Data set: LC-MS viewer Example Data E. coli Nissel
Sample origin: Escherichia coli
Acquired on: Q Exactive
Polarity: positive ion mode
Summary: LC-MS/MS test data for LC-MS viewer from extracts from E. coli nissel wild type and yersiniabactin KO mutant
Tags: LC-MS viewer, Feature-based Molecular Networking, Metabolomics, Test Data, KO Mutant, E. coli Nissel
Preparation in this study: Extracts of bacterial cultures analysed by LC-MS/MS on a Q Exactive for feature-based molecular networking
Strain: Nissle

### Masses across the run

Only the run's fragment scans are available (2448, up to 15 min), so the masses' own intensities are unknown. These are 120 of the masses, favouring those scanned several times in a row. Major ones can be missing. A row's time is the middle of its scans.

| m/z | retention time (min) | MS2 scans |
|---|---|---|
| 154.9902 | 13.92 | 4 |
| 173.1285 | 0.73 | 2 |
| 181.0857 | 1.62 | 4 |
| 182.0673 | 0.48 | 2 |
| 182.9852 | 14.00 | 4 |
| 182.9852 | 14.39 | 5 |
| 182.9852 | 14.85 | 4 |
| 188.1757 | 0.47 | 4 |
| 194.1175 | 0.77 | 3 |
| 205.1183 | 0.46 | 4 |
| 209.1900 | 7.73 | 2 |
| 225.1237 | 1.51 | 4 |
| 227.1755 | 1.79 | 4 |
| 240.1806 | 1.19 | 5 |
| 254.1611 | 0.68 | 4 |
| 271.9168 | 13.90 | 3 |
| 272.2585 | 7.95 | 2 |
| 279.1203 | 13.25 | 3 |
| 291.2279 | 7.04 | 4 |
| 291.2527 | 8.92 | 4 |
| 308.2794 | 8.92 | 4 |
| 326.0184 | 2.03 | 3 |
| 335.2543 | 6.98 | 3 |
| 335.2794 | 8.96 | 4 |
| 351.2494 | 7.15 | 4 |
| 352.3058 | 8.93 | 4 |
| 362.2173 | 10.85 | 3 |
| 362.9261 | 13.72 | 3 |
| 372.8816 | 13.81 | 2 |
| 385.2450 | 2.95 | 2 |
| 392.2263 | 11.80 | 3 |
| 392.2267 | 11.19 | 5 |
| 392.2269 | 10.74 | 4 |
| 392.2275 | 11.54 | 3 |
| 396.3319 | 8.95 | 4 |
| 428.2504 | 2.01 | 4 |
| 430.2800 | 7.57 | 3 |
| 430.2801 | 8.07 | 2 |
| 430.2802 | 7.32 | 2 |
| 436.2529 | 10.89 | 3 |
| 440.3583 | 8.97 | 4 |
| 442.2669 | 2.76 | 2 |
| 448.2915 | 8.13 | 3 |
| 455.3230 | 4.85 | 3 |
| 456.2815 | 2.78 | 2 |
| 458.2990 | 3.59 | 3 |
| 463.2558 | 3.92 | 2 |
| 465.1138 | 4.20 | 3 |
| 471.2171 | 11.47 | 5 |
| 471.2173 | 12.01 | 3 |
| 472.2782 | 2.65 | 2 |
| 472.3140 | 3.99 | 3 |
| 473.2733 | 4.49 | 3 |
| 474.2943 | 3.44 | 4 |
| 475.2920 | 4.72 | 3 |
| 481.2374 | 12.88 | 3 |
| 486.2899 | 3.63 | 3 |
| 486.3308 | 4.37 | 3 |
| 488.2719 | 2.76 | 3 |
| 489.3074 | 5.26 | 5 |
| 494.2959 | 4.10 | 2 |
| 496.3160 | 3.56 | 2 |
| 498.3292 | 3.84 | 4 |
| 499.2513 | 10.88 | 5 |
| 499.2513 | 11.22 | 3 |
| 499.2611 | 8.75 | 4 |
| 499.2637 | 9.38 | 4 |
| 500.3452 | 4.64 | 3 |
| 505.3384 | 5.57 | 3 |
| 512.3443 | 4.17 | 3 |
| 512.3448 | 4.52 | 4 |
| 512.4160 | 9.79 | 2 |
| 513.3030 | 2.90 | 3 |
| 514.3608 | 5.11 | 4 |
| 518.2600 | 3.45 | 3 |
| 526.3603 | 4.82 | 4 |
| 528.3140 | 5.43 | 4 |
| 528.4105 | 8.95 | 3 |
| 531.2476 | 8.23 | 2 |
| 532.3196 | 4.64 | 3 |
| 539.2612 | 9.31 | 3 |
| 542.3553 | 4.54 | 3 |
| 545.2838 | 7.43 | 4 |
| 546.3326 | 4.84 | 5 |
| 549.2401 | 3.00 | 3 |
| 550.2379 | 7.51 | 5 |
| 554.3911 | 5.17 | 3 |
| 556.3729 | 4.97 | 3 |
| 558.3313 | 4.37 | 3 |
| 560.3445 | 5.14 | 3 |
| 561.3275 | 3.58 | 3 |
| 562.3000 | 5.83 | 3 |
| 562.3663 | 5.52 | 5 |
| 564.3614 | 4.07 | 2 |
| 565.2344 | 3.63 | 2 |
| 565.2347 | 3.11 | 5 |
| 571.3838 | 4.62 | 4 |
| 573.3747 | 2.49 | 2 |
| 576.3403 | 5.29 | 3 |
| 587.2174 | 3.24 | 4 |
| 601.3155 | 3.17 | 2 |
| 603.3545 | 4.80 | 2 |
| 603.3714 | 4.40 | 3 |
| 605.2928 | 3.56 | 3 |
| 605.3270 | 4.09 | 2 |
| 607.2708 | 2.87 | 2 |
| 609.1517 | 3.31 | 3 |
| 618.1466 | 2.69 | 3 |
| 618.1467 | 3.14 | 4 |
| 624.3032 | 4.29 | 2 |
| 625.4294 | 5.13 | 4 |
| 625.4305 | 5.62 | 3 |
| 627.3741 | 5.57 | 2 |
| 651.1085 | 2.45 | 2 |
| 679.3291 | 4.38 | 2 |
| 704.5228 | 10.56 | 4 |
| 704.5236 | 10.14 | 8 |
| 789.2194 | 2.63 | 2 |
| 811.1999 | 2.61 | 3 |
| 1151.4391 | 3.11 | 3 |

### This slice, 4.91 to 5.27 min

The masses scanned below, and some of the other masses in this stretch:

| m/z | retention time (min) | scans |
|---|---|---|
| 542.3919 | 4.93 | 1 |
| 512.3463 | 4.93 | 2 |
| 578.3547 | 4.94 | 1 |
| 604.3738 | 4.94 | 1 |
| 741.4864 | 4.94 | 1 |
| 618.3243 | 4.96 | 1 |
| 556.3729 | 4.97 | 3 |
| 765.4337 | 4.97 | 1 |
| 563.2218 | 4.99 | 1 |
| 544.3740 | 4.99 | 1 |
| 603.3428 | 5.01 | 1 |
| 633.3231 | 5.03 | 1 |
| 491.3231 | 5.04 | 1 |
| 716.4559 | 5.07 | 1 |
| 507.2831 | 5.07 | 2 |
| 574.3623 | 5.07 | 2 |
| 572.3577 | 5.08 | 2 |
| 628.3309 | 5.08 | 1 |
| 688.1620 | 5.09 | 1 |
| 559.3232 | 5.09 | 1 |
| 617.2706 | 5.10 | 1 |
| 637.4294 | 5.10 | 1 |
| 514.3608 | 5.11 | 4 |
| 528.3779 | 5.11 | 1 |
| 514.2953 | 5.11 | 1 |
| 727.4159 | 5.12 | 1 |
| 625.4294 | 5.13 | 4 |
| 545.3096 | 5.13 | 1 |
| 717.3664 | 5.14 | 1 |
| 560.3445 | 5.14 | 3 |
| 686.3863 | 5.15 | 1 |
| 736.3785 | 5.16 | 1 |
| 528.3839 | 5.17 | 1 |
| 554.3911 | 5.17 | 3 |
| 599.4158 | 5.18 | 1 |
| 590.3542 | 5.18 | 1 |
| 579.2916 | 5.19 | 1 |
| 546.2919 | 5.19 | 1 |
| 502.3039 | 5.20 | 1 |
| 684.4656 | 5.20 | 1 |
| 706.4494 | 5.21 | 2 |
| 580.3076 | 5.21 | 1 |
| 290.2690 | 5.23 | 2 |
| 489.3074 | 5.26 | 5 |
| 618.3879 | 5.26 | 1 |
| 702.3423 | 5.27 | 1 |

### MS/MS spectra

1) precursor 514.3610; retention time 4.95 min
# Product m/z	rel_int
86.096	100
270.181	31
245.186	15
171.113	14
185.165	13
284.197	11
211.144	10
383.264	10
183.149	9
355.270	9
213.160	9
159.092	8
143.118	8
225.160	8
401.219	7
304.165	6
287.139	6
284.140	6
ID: Likely formula C25H47N5O6 ([M+H]+, ion C25H48N5O6+).
Annotated peaks:
86.096 = C5H12N+
143.118 = C7H15N2O+
159.092 = C10H11N2+
171.113 = C8H15N2O2+
183.149 = C10H19N2O+
185.165 = C10H21N2O+
211.144 = C11H19N2O2+
213.160 = C11H21N2O2+
225.160 = C12H21N2O2+
245.186 = C12H25N2O3+
270.181 = C13H24N3O3+
284.197 = C14H26N3O3+
355.270 = C18H35N4O3+
383.264 = C19H35N4O4+

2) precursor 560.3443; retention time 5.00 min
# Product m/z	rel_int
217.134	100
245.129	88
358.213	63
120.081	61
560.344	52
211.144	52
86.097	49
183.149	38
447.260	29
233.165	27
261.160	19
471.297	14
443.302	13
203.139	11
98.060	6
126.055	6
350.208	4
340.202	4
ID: Likely formula C29H45N5O6 ([M+H]+, ion C29H46N5O6+).
Annotated peaks:
86.097 = C5H12N+
98.060 = C5H8NO+
120.081 = C8H10N+
126.055 = C6H8NO2+
183.149 = C10H19N2O+
203.139 = C9H19N2O3+
211.144 = C11H19N2O2+
217.134 = C13H17N2O+
233.165 = C14H21N2O+
245.129 = C14H17N2O2+
261.160 = C15H21N2O2+
358.213 = C20H28N3O3+
443.302 = C25H39N4O3+
447.260 = C23H35N4O5+
471.297 = C26H39N4O4+ (loss of C3H7NO2)
560.344 = precursor

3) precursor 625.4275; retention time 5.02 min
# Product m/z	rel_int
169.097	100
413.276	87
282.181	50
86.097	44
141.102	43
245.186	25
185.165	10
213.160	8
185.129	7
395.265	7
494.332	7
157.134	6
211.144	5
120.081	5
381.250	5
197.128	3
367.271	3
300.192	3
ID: Likely formula C31H56N6O7 ([M+H]+, ion C31H57N6O7+).
Annotated peaks:
86.097 = C5H12N+
120.081 = C8H10N+
141.102 = C7H13N2O+
157.134 = C8H17N2O+
169.097 = C8H13N2O2+
185.129 = C9H17N2O2+
185.165 = C10H21N2O+
211.144 = C11H19N2O2+
213.160 = C11H21N2O2+
245.186 = C12H25N2O3+
282.181 = C14H24N3O3+
381.250 = C19H33N4O4+
395.265 = C20H35N4O4+
413.276 = C20H37N4O5+
494.332 = C25H44N5O5+

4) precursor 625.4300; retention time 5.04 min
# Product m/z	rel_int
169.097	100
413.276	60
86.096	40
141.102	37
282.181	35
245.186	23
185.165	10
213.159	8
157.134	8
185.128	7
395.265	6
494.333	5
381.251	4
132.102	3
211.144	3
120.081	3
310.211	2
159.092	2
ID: Likely formula C31H56N6O7 ([M+H]+, ion C31H57N6O7+).
Annotated peaks:
86.096 = C5H12N+
141.102 = C7H13N2O+
157.134 = C8H17N2O+
169.097 = C8H13N2O2+
185.128 = C9H17N2O2+
185.165 = C10H21N2O+
213.159 = C11H21N2O2+
245.186 = C12H25N2O3+
282.181 = C14H24N3O3+
395.265 = C20H35N4O4+
413.276 = C20H37N4O5+
494.333 = C25H44N5O5+

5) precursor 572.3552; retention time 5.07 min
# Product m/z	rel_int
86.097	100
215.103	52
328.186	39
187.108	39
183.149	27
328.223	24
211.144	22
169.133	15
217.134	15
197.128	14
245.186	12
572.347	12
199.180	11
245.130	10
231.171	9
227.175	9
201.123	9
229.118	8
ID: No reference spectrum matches. Tentative formulas, best first: C28H50N3O9+ 0.34. By mass alone: 86.097 C5H12N+. Often a marker: 86.097 (leucine or isoleucine immonium); isomers are possible.

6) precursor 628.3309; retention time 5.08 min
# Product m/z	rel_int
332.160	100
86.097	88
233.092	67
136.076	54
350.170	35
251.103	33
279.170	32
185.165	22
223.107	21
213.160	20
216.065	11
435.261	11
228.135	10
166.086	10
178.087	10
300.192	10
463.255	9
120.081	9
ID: Best ion formula, uncertain: C30H47N5NaO8+. This ion alone may not settle the call.
Annotated peaks:
86.097 = C5H12N+
120.081 = C8H10N+
136.076 = C8H10NO+
166.086 = C9H12NO2+
178.087 = C10H12NO2+
185.165 = C10H21N2O+
213.160 = C11H21N2O2+
216.065 = C12H10NO3+
223.107 = C11H15N2O3+
228.135 = C10H18N3O3+
233.092 = C12H13N2O3+
251.103 = C12H15N2O4+
279.170 = C15H23N2O3+
332.160 = C17H22N3O4+

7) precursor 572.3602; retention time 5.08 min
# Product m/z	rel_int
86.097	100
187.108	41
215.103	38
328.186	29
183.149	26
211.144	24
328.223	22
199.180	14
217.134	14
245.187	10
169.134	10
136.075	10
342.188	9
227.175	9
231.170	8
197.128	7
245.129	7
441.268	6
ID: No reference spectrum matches. No formula scored well. By mass alone: 169.134 C9H17N2O+, 86.097 C5H12N+. Often a marker: 86.097 (leucine or isoleucine immonium); isomers are possible.

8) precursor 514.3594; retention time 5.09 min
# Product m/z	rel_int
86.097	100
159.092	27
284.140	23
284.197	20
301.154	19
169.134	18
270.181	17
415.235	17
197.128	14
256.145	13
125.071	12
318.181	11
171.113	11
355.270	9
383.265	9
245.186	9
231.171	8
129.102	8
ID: Likely formula C25H47N5O6 ([M+H]+, ion C25H48N5O6+).
Annotated peaks:
86.097 = C5H12N+
125.071 = C6H9N2O+
129.102 = C6H13N2O+
159.092 = C10H11N2+
169.134 = C9H17N2O+
171.113 = C8H15N2O2+
197.128 = C10H17N2O2+
231.171 = C11H23N2O3+
245.186 = C12H25N2O3+
256.145 = C15H18N3O+
270.181 = C13H24N3O3+
284.197 = C14H26N3O3+
355.270 = C18H35N4O3+
383.265 = C19H35N4O4+

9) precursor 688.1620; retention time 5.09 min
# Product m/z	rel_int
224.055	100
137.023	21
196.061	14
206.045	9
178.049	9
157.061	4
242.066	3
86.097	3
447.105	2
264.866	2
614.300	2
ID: Likely apo-Enterobactin, O=C(NC(COC(=O)C(COC(=O)C(CO)NC(=O)c1cccc(O)c1O)NC(=O)c1cccc(O)c1O)C(=O)O)c1cccc(O)c1O (C30H29N3O16, [M+H]+).
Annotated peaks:
137.023 = C7H5O3+ from *C(=O)c1cccc(O)c1O
157.061 = C6H9N2O3+
178.049 = C9H8NO3+
196.061 = C9H10NO4+ from *C(CO)NC(=O)c1cccc(O)c1O
206.045 = C10H8NO4+
224.055 = C10H10NO5+
Ranked candidates for C30H29N3O16 [M+H]+:
apo-Enterobactin, O=C(NC(COC(=O)C(COC(=O)C(CO)NC(=O)c1cccc(O)c1O)NC(=O)c1cccc(O)c1O)C(=O)O)c1cccc(O)c1O 0.72
O=C(NC(CO)C(=O)N(C(=O)c1cccc(O)c1O)C(CO)C(=O)N(C(=O)c1cccc(O)c1O)C(CO)C(=O)O)c1cccc(O)c1O 0.06
O=C(NC(CO)C(=O)OCC(NC(=O)c1cccc(O)c1O)C(=O)OC(=O)C(CO)NC(=O)c1cccc(O)c1O)c1cccc(O)c1O 0.05
not listed 0.17

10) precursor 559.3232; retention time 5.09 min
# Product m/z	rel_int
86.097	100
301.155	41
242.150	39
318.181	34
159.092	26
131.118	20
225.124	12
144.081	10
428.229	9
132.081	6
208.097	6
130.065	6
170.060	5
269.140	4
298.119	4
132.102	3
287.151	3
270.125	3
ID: Likely formula C28H42N6O6 ([M+H]+, ion C28H43N6O6+). Likely class: Polypeptides.
Annotated peaks:
86.097 = C5H12N+
130.065 = C9H8N+
131.118 = C6H15N2O+
132.081 = C9H10N+
144.081 = C10H10N+
159.092 = C10H11N2+
170.060 = C11H8NO+
208.097 = C11H14NO3+
225.124 = C11H17N2O3+
242.150 = C11H20N3O3+
301.155 = C17H21N2O3+
318.181 = C17H24N3O3+
428.229 = C22H30N5O4+

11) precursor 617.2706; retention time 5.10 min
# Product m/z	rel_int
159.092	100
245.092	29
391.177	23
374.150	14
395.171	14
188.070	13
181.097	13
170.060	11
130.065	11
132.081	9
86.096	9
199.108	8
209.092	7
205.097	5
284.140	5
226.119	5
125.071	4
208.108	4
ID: Likely formula C32H36N6O7 ([M+H]+, ion C32H37N6O7+).
Annotated peaks:
86.096 = C5H12N+
130.065 = C9H8N+
132.081 = C9H10N+
159.092 = C10H11N2+
170.060 = C11H8NO+
181.097 = C9H13N2O2+
188.070 = C11H10NO2+
199.108 = C9H15N2O3+
205.097 = C11H13N2O2+
209.092 = C10H13N2O3+
226.119 = C10H16N3O3+
245.092 = C13H13N2O3+
284.140 = C16H18N3O2+
374.150 = C22H20N3O3+
395.171 = C21H23N4O4+
Ranked candidates for C32H36N6O7 [M+H]+:
NC(CCC(=O)O)C(=O)N1CCCC1C(=O)NC(Cc1c[nH]c2ccccc12)C(=O)NC(Cc1c[nH]c2ccccc12)C(=O)O (in silico) 0.17
not listed 0.83

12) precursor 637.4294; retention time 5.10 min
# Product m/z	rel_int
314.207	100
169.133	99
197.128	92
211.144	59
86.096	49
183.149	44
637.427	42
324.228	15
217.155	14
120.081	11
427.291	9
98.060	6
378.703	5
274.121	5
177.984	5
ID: Likely formula C32H56N6O7 ([M+H]+, ion C32H57N6O7+).
Annotated peaks:
86.096 = C5H12N+
98.060 = C5H8NO+
120.081 = C8H10N+
169.133 = C9H17N2O+
183.149 = C10H19N2O+
197.128 = C10H17N2O2+
211.144 = C11H19N2O2+
217.155 = C10H21N2O3+
314.207 = C15H28N3O4+
324.228 = C17H30N3O3+
427.291 = C21H39N4O5+
637.427 = precursor

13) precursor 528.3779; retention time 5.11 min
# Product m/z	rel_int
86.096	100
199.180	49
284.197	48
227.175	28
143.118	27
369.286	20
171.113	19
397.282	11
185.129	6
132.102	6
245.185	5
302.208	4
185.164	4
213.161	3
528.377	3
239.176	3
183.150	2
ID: Tentatively CC(C)CC(N)C(=O)NC(C(=O)NC(C)C(=O)NC(CC(C)C)C(=O)NC(CC(C)C)C(=O)O)C(C)C or a related isomer (C26H49N5O6, [M+H]+).
Annotated peaks:
86.096 = C5H12N+
132.102 = C6H14NO2+
143.118 = C7H15N2O+
171.113 = C8H15N2O2+
185.129 = C9H17N2O2+
199.180 = C11H23N2O+
227.175 = C12H23N2O2+
245.185 = C12H25N2O3+
284.197 = C14H26N3O3+
302.208 = C14H28N3O4+
369.286 = C19H37N4O3+
397.282 = C20H37N4O4+
528.377 = precursor

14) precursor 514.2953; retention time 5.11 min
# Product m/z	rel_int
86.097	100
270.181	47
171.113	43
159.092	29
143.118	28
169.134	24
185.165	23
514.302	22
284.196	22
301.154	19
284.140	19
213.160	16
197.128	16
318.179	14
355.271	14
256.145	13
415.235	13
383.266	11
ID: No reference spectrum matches. No formula scored well. By mass alone: 159.092 C10H11N2+, 143.118 C7H15N2O+, 86.097 C5H12N+. Often a marker: 159.092 (tryptophan immonium), 86.097 (leucine or isoleucine immonium); isomers are possible.

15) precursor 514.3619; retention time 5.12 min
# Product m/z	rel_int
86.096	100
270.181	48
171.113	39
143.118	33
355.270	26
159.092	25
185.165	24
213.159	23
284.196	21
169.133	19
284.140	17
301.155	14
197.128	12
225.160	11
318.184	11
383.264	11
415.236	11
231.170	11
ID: Likely formula C25H47N5O6 ([M+H]+, ion C25H48N5O6+).
Annotated peaks:
86.096 = C5H12N+
143.118 = C7H15N2O+
159.092 = C10H11N2+
169.133 = C9H17N2O+
171.113 = C8H15N2O2+
185.165 = C10H21N2O+
197.128 = C10H17N2O2+
213.159 = C11H21N2O2+
225.160 = C12H21N2O2+
231.170 = C11H23N2O3+
270.181 = C13H24N3O3+
284.196 = C14H26N3O3+
355.270 = C18H35N4O3+
383.264 = C19H35N4O4+

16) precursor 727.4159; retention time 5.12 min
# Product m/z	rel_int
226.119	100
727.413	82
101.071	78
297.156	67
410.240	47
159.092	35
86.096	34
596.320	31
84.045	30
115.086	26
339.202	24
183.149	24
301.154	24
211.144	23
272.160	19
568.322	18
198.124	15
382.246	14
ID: Likely formula C36H54N8O8 ([M+H]+, ion C36H55N8O8+).
Annotated peaks:
84.045 = C4H6NO+
86.096 = C5H12N+
101.071 = C4H9N2O+
115.086 = C5H11N2O+
159.092 = C10H11N2+
183.149 = C10H19N2O+
198.124 = C9H16N3O2+
211.144 = C11H19N2O2+
226.119 = C10H16N3O3+
272.160 = C12H22N3O4+
301.154 = C17H21N2O3+
410.240 = C19H32N5O5+
727.413 = precursor

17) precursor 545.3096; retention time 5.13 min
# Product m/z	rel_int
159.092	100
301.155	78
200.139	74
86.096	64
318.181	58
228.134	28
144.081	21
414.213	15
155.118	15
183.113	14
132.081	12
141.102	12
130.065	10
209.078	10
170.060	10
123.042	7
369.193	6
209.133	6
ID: Likely formula C27H40N6O6 ([M+H]+, ion C27H41N6O6+).
Annotated peaks:
86.096 = C5H12N+
130.065 = C9H8N+
132.081 = C9H10N+
141.102 = C7H13N2O+
144.081 = C10H10N+
155.118 = C8H15N2O+
159.092 = C10H11N2+
170.060 = C11H8NO+
183.113 = C9H15N2O2+
200.139 = C9H18N3O2+
209.078 = C7H9N6O2+
209.133 = C16H17+
228.134 = C10H18N3O3+
301.155 = C17H21N2O3+
318.181 = C17H24N3O3+
369.193 = C20H25N4O3+
414.213 = C21H28N5O4+

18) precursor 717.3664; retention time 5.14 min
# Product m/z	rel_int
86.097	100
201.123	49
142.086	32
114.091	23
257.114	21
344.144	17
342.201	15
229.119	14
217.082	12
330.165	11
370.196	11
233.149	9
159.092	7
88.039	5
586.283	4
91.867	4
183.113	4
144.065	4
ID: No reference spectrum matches. Tentative formulas, best first: C30H57N2O17+ 0.13. By mass alone: 159.092 C10H11N2+, 142.086 C7H12NO2+, 114.091 C6H12NO+, 86.097 C5H12N+. Often a marker: 86.097 (leucine or isoleucine immonium); isomers are possible.

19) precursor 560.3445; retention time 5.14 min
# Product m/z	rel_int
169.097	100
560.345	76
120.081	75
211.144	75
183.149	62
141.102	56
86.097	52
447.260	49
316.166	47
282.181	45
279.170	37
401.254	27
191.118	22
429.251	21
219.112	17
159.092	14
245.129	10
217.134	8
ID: Likely formula C29H45N5O6 ([M+H]+, ion C29H46N5O6+).
Annotated peaks:
86.097 = C5H12N+
120.081 = C8H10N+
141.102 = C7H13N2O+
159.092 = C10H11N2+
169.097 = C8H13N2O2+
183.149 = C10H19N2O+
191.118 = C11H15N2O+
211.144 = C11H19N2O2+
217.134 = C13H17N2O+
219.112 = C12H15N2O2+
245.129 = C14H17N2O2+
279.170 = C15H23N2O3+
282.181 = C14H24N3O3+
316.166 = C17H22N3O3+
401.254 = C22H33N4O3+
429.251 = C23H33N4O4+
447.260 = C23H35N4O5+
560.345 = precursor

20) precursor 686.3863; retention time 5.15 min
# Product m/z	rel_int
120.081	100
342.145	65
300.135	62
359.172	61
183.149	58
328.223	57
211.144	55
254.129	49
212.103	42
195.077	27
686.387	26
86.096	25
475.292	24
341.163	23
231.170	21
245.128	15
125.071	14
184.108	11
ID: Likely formula C34H51N7O8 ([M+H]+, ion C34H52N7O8+).
Annotated peaks:
86.096 = C5H12N+
120.081 = C8H10N+
125.071 = C6H9N2O+
183.149 = C10H19N2O+
184.108 = C8H14N3O2+
195.077 = C9H11N2O3+
211.144 = C11H19N2O2+
212.103 = C9H14N3O3+
231.170 = C11H23N2O3+
245.128 = C14H17N2O2+
254.129 = C15H16N3O+
300.135 = C16H18N3O3+
359.172 = C18H23N4O4+
475.292 = C25H39N4O5+
686.387 = precursor

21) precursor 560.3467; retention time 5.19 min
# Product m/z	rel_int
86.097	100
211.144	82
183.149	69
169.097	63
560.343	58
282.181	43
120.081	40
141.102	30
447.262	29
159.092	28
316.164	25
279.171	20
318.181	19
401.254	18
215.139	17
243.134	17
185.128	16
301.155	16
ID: Likely formula C29H45N5O6 ([M+H]+, ion C29H46N5O6+). Likely class: Polypeptides.
Annotated peaks:
86.097 = C5H12N+
120.081 = C8H10N+
141.102 = C7H13N2O+
159.092 = C10H11N2+
169.097 = C8H13N2O2+
183.149 = C10H19N2O+
185.128 = C9H17N2O2+
211.144 = C11H19N2O2+
215.139 = C10H19N2O3+
243.134 = C11H19N2O4+
279.171 = C15H23N2O3+
282.181 = C14H24N3O3+
301.155 = C17H21N2O3+
316.164 = C17H22N3O3+
318.181 = C17H24N3O3+
401.254 = C22H33N4O3+
560.343 = precursor

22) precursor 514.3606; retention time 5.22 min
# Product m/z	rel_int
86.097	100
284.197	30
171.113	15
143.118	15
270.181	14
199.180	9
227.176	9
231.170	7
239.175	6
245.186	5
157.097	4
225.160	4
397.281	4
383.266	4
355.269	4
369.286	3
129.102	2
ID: Likely formula C25H47N5O6 ([M+H]+, ion C25H48N5O6+).
Annotated peaks:
86.097 = C5H12N+
143.118 = C7H15N2O+
157.097 = C7H13N2O2+
171.113 = C8H15N2O2+
199.180 = C11H23N2O+
225.160 = C12H21N2O2+
227.176 = C12H23N2O2+
231.170 = C11H23N2O3+
239.175 = C13H23N2O2+
245.186 = C12H25N2O3+
270.181 = C13H24N3O3+
284.197 = C14H26N3O3+

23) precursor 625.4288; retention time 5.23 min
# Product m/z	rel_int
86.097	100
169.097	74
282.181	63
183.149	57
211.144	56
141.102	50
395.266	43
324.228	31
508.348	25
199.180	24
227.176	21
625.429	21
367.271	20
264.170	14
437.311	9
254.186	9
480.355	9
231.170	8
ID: Likely formula C31H56N6O7 ([M+H]+, ion C31H57N6O7+).
Annotated peaks:
86.097 = C5H12N+
141.102 = C7H13N2O+
169.097 = C8H13N2O2+
183.149 = C10H19N2O+
199.180 = C11H23N2O+
211.144 = C11H19N2O2+
227.176 = C12H23N2O2+
231.170 = C11H23N2O3+
254.186 = C13H24N3O2+
264.170 = C14H22N3O2+
282.181 = C14H24N3O3+
324.228 = C17H30N3O3+
395.266 = C20H35N4O4+
437.311 = C23H41N4O4+
480.355 = C25H46N5O4+
508.348 = C26H46N5O5+
625.429 = precursor

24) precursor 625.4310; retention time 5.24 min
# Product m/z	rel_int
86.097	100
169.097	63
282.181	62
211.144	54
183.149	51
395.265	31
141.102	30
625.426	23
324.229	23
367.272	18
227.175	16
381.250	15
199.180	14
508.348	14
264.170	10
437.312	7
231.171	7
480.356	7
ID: Likely formula C31H56N6O7 ([M+H]+, ion C31H57N6O7+).
Annotated peaks:
86.097 = C5H12N+
141.102 = C7H13N2O+
169.097 = C8H13N2O2+
183.149 = C10H19N2O+
199.180 = C11H23N2O+
211.144 = C11H19N2O2+
227.175 = C12H23N2O2+
231.171 = C11H23N2O3+
264.170 = C14H22N3O2+
282.181 = C14H24N3O3+
324.229 = C17H30N3O3+
367.272 = C19H35N4O3+
381.250 = C19H33N4O4+
395.265 = C20H35N4O4+
437.312 = C23H41N4O4+
508.348 = C26H46N5O5+
625.426 = precursor

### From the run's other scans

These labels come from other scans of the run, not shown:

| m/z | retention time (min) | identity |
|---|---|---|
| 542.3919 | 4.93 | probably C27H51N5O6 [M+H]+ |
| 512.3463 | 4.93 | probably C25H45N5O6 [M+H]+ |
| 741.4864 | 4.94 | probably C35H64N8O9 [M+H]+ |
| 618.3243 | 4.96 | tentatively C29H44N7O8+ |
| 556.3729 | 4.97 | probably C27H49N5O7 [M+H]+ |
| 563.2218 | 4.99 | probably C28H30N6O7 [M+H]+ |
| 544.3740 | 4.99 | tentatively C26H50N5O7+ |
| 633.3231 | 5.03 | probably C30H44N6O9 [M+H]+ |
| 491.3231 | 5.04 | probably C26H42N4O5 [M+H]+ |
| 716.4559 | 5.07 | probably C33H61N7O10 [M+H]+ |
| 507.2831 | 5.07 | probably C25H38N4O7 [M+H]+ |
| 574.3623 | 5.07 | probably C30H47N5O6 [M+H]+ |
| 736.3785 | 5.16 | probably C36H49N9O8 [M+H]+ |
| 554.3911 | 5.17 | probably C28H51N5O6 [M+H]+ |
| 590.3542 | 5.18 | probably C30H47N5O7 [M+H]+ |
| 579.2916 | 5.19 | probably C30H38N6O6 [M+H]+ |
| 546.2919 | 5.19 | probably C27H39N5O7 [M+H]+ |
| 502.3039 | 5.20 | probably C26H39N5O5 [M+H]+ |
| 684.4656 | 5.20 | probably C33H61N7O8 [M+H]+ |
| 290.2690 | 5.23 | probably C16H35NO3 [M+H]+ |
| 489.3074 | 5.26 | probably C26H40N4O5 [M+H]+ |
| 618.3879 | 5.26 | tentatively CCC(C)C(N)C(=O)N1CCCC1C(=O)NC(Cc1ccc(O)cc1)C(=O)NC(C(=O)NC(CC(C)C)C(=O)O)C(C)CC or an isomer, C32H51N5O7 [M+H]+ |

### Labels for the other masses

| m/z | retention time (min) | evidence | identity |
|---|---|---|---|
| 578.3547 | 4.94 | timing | probably [M+Na]+ of the molecule that gives 556.3729 (C27H49N5O7) |
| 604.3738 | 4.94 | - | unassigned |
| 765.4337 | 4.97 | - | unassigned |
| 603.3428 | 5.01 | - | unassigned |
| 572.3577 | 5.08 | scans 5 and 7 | unassigned |
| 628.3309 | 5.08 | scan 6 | tentatively C30H47N5NaO8+ |
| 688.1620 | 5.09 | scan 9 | likely apo-Enterobactin, C30H29N3O16 [M+H]+ |
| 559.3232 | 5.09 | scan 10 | probably C28H42N6O6 [M+H]+ |
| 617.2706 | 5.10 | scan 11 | probably C32H36N6O7 [M+H]+ |
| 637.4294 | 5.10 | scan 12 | probably C32H56N6O7 [M+H]+ |
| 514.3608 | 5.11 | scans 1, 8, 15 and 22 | probably C25H47N5O6 [M+H]+ |
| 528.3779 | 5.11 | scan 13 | tentatively CC(C)CC(N)C(=O)NC(C(=O)NC(C)C(=O)NC(CC(C)C)C(=O)NC(CC(C)C)C(=O)O)C(C)C or an isomer, C26H49N5O6 [M+H]+ |
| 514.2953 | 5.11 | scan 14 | unassigned |
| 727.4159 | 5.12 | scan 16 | probably C36H54N8O8 [M+H]+ |
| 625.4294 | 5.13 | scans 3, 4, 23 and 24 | probably C31H56N6O7 [M+H]+ |
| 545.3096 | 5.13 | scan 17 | probably C27H40N6O6 [M+H]+ |
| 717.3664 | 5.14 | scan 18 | unassigned |
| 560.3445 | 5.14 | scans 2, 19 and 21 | probably C29H45N5O6 [M+H]+ |
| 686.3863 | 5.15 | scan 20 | probably C34H51N7O8 [M+H]+ |
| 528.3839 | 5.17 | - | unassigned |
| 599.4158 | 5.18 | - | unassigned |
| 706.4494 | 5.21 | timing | probably [M+Na]+ of the molecule that gives 684.4656 (C33H61N7O8) |
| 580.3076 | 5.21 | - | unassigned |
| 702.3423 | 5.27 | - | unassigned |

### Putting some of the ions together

- At 4.97 min, 2 masses probably come from one molecule, C27H49N5O7: 556.3729 [M+H]+ and 578.3547 [M+Na]+.
- At 5.20 min, 2 masses probably come from one molecule, C33H61N7O8: 684.4656 [M+H]+ and 706.4494 [M+Na]+.